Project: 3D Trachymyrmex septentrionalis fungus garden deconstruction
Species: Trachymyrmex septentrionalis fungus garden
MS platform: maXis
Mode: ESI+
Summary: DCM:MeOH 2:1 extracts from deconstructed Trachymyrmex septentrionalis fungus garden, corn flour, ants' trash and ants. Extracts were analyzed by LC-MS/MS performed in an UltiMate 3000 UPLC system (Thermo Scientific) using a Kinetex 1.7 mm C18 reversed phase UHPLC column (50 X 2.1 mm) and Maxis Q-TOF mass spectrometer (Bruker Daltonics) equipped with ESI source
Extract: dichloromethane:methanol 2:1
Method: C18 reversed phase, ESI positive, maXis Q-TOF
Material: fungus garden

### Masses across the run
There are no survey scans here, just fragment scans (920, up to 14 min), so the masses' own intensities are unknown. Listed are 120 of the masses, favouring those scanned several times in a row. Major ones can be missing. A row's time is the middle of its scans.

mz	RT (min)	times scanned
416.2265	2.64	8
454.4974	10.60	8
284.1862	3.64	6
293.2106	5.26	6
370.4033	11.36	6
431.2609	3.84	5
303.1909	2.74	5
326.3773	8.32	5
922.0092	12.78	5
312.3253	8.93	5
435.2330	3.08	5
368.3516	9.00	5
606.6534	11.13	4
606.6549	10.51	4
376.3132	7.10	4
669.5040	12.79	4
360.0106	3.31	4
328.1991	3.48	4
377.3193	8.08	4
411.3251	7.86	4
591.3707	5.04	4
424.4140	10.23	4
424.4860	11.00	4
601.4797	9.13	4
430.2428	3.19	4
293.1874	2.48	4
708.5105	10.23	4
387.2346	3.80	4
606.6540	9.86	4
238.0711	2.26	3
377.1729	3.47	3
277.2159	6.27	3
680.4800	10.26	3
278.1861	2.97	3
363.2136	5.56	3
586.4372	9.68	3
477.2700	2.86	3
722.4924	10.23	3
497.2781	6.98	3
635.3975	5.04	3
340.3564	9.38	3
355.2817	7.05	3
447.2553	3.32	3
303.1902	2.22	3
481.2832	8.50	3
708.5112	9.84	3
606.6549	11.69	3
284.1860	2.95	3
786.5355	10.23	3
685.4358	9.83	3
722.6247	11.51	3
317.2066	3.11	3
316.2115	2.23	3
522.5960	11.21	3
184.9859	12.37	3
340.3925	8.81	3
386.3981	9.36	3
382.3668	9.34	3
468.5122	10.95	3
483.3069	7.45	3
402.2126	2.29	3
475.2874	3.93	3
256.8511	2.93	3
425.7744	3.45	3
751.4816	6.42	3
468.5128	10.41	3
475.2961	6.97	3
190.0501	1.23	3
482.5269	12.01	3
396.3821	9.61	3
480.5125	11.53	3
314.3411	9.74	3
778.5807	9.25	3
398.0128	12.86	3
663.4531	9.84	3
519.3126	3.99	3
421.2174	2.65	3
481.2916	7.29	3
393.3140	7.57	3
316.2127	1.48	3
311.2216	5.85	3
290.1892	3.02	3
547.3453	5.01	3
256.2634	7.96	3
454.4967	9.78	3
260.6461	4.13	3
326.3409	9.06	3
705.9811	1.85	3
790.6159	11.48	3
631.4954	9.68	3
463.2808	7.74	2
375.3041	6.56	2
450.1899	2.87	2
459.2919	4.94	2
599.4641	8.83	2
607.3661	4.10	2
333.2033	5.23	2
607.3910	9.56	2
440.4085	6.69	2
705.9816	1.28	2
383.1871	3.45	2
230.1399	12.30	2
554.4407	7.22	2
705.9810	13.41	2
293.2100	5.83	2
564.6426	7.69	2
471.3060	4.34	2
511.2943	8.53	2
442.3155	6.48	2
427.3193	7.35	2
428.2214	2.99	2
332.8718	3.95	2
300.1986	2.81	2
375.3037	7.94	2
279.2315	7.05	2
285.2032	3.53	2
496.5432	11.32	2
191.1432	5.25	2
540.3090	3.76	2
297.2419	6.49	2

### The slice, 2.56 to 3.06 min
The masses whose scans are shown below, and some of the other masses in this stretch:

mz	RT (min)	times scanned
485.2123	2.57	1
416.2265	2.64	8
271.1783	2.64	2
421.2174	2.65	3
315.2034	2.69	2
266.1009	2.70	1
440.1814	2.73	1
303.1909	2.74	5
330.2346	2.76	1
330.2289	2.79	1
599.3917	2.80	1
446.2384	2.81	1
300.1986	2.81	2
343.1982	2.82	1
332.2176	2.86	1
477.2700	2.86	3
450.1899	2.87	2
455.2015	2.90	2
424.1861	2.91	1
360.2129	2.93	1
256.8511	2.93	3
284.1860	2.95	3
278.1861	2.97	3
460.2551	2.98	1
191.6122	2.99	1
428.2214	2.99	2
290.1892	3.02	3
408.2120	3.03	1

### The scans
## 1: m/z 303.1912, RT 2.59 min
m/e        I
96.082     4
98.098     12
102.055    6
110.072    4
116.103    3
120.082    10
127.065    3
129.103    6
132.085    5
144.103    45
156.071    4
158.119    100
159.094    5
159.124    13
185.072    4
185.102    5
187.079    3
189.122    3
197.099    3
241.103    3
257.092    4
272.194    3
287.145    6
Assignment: Likely formula C14H26N2O5 ([M+H]+, ion C14H27N2O5+).
Peaks:
- 158.119 C8H16NO2+
- 144.103 C7H14NO2+
- 129.103 C6H13N2O+
- 120.082 C8H10N+
- 102.055 C4H8NO2+

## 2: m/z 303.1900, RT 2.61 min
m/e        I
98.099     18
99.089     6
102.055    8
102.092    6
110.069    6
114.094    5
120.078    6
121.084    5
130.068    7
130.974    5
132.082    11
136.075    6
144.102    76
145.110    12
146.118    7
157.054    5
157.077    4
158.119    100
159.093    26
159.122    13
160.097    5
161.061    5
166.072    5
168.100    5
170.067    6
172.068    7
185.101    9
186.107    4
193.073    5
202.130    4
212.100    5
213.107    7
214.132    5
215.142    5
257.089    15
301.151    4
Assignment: Likely formula C14H26N2O5 ([M+H]+, ion C14H27N2O5+). A better scan would help confirm this.
Peaks:
- 166.072 C5H12NO5+
- 161.061 C10H9O2+
- 159.093 C10H11N2+
- 158.119 C8H16NO2+
- 157.077 C10H9N2+
- 146.118 C7H16NO2+
- 144.102 C7H14NO2+
- 102.092 C5H12NO+
- 102.055 C4H8NO2+

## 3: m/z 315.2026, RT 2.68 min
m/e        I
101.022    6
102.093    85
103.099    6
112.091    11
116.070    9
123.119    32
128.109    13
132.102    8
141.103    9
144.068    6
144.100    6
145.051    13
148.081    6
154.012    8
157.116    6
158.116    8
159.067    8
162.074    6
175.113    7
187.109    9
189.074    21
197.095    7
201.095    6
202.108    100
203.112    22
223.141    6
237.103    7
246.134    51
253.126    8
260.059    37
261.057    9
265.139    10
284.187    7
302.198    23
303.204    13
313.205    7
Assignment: Fragments with one fitting formula: 102.093 C5H12NO+. Ranked ion formulas (unconfirmed): C14H27N4O4+ 0.12. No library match.

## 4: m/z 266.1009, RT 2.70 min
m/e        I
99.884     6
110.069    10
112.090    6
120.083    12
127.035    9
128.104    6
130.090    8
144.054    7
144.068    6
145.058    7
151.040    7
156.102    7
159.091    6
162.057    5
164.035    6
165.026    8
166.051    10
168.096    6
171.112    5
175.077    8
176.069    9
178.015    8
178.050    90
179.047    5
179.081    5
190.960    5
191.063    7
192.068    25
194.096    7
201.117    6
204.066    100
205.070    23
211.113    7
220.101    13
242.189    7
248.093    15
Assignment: Tentatively Meyeroguilline A, O=C(O)CCCCN1Cc2c(O)cc(O)cc2C1=O (C13H15NO5, [M+H]+).
Peaks:
- 248.093 C13H14NO4+
- 204.066 C11H10NO3+
- 178.050 C9H8NO3+
- 175.077 C11H11O2+
- 166.051 C8H8NO3+
- 164.035 C8H6NO3+
- 162.057 C9H8NO2+
- 151.040 C8H7O3+
Possible structures for C13H15NO5 [M+H]+ (probability):
- Meyeroguilline A, O=C(O)CCCCN1Cc2c(O)cc(O)cc2C1=O 0.60
- other 0.40

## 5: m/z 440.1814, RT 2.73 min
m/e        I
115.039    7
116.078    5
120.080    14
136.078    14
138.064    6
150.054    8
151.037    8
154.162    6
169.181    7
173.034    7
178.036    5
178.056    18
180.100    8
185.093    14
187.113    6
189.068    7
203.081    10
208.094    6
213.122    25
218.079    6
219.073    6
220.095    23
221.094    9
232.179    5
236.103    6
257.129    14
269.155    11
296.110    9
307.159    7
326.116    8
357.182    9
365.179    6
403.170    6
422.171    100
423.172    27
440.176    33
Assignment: Best ion formula, uncertain: C23H26N3O6+.
Peaks:
- 422.171 C23H24N3O5+
- 357.182 C20H25N2O4+
- 269.155 C18H21O2+
- 257.129 C15H17N2O2+
- 236.103 C11H14N3O3+
- 221.094 C11H13N2O3+
- 208.094 C6H14N3O5+
- 187.113 C13H15O+
- 185.093 C8H13N2O3+
- 178.036 C5H8NO6+
- 173.034 C9H5N2O2+
- 150.054 C8H8NO2+
- 115.039 C5H7O3+

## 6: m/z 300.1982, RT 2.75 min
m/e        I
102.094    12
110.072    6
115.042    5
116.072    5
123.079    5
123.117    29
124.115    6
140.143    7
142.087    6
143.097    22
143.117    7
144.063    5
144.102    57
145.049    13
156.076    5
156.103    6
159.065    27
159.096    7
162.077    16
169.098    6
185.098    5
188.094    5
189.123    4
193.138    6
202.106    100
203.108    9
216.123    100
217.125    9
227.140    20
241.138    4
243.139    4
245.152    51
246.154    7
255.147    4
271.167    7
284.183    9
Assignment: Fragments with one fitting formula: 156.103 C8H14NO2+, 140.143 C9H18N+, 123.117 C9H15+. No formula scored well. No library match.

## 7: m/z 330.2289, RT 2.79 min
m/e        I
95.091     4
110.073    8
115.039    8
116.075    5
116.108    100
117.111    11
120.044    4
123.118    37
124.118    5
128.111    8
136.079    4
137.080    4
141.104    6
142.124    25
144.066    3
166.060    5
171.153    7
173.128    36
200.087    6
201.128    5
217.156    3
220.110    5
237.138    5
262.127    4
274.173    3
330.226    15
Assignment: Likely formula C17H31NO5 ([M+H]+, ion C17H32NO5+). A better scan would help confirm this.
Peaks:
- 330.226 C17H32NO5+ precursor
- 201.128 C14H17O+
- 142.124 C8H16NO+
- 123.118 C9H15+
- 120.044 C7H6NO+
- 116.108 C6H14NO+
- 115.039 C5H7O3+

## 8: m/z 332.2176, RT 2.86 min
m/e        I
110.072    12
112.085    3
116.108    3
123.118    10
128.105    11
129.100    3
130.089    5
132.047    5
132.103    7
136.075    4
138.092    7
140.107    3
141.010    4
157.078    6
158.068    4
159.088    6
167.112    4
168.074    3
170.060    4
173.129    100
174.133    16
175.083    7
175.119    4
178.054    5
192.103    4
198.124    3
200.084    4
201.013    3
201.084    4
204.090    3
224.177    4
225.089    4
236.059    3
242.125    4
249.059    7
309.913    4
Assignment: Likely formula C15H29N3O5 ([M+H]+, ion C15H30N3O5+).
Peaks:
- 173.129 C8H17N2O2+
- 138.092 C8H12NO+
- 136.075 C8H10NO+
- 132.103 C6H14NO2+
- 123.118 C9H15+
- 110.072 C5H8N3+
Possible structures for C15H29N3O5 [M+H]+ (probability):
- Ser-Ile-Ile, CCC(C)C(NC(=O)C(NC(=O)C(N)CO)C(C)CC)C(=O)O 0.14
- Ser-Leu-Leu, CC(C)CC(NC(=O)C(CC(C)C)NC(=O)C(N)CO)C(=O)O 0.12
- Thr-Val-Leu, CC(C)CC(NC(=O)C(NC(=O)C(N)C(C)O)C(C)C)C(=O)O 0.11
- Ser-Ile-Leu, CCC(C)C(NC(=O)C(N)CO)C(=O)NC(CC(C)C)C(=O)O 0.09
- Ser-Leu-Ile, CCC(C)C(NC(=O)C(CC(C)C)NC(=O)C(N)CO)C(=O)O 0.06
- other 0.48

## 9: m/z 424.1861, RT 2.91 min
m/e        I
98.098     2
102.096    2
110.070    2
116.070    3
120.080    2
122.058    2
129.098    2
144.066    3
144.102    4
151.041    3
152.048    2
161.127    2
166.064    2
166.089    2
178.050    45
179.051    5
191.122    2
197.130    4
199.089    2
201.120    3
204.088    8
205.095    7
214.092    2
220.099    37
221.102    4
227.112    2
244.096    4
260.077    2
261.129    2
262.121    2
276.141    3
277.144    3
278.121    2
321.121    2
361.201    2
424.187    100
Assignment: Likely formula C23H25N3O5 ([M+H]+, ion C23H26N3O5+).
Peaks:
- 424.187 C23H26N3O5+ precursor
- 277.144 C16H21O4+
- 276.141 C19H18NO+
- 261.129 C19H17O+
- 244.096 C14H14NO3+
- 220.099 C12H14NO3+
- 204.088 C8H14NO5+
- 197.130 C10H17N2O2+
- 178.050 C9H8NO3+
- 144.102 C7H14NO2+
- 144.066 C6H10NO3+

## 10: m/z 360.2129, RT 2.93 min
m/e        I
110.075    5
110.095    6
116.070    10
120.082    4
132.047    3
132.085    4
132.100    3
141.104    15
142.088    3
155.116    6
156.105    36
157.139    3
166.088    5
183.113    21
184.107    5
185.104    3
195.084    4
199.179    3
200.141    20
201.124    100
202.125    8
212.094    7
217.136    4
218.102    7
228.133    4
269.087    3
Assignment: Likely formula C16H29N3O6 ([M+H]+, ion C16H30N3O6+).
Peaks:
- 218.102 C9H16NO5+
- 201.124 C9H17N2O3+
- 200.141 C9H18N3O2+
- 183.113 C9H15N2O2+
- 116.070 C5H10NO2+

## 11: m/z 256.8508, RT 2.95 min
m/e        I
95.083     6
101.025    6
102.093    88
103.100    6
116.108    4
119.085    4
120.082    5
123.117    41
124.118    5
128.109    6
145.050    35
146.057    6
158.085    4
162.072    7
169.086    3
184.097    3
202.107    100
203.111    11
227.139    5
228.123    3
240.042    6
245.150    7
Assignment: No formula scored well. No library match.

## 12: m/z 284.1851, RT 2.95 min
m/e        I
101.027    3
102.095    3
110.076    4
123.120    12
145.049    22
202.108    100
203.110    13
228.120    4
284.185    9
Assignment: Best ion formula, uncertain: C15H26NO4+. A better scan would help confirm this.
Peaks:
- 284.185 C15H26NO4+ precursor
- 202.108 C9H16NO4+

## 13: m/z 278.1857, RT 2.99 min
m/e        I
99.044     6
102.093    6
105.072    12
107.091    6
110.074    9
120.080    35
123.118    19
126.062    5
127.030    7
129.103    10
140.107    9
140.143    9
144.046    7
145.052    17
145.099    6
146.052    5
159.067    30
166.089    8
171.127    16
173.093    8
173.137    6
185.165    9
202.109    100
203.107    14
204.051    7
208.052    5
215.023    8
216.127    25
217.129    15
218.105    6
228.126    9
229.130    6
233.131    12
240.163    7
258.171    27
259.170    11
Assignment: Fragments with one fitting formula: 140.143 C9H18N+, 123.118 C9H15+. No formula scored well. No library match.

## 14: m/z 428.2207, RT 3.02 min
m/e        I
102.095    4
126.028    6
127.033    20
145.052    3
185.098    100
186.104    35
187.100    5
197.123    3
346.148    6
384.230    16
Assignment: Best ion formula, uncertain: C28H30NO3+.
Peaks:
- 185.098 C13H13O+

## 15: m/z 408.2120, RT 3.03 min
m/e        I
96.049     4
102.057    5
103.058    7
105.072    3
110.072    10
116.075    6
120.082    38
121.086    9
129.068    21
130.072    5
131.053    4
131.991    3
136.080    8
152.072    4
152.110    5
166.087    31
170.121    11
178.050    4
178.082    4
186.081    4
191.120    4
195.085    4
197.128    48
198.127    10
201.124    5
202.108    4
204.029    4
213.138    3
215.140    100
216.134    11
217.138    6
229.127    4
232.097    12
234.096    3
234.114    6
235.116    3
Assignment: Tentatively Glu-Ile-Phe, CCC(C)C(NC(=O)C(N)CCC(=O)O)C(=O)NC(Cc1ccccc1)C(=O)O or a related isomer (C20H29N3O6, [M+H]+).
Peaks:
- 234.114 C13H16NO3+
- 232.097 C13H14NO3+
- 216.134 C9H18N3O3+
- 215.140 C10H19N2O3+
- 201.124 C9H17N2O3+
- 197.128 C10H17N2O2+
- 178.082 C5H12N3O4+
- 166.087 C9H12NO2+
- 152.072 C8H10NO2+
- 120.082 C8H10N+
- 110.072 C5H8N3+
Possible structures for C20H29N3O6 [M+H]+ (probability):
- Glu-Ile-Phe, CCC(C)C(NC(=O)C(N)CCC(=O)O)C(=O)NC(Cc1ccccc1)C(=O)O 0.23
- Glu-Leu-Phe, CC(C)CC(NC(=O)C(N)CCC(=O)O)C(=O)NC(Cc1ccccc1)C(=O)O 0.05
- other 0.72

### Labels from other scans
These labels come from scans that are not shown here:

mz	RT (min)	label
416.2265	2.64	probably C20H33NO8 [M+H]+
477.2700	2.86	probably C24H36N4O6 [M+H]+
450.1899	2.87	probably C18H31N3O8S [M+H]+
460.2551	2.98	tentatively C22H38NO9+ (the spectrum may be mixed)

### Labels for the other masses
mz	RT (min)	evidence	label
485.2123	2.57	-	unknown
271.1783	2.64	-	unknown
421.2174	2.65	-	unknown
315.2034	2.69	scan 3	unknown
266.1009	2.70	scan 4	tentatively Meyeroguilline A, C13H15NO5 [M+H]+
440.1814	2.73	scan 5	tentatively C23H26N3O6+
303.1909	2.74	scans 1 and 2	probably C14H26N2O5 [M+H]+
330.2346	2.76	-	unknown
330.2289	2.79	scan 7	probably C17H31NO5 [M+H]+
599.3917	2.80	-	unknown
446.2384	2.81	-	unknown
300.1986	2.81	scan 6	unknown
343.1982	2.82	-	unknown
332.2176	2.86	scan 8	probably C15H29N3O5 [M+H]+
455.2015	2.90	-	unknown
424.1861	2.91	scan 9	probably C23H25N3O5 [M+H]+
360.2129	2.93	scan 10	probably C16H29N3O6 [M+H]+
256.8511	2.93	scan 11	unknown
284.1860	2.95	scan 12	tentatively C15H26NO4+
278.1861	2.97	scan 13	unknown
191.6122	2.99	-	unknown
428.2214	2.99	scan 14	tentatively C28H30NO3+
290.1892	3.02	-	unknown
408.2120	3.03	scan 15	tentatively Glu-Ile-Phe or an isomer, C20H29N3O6 [M+H]+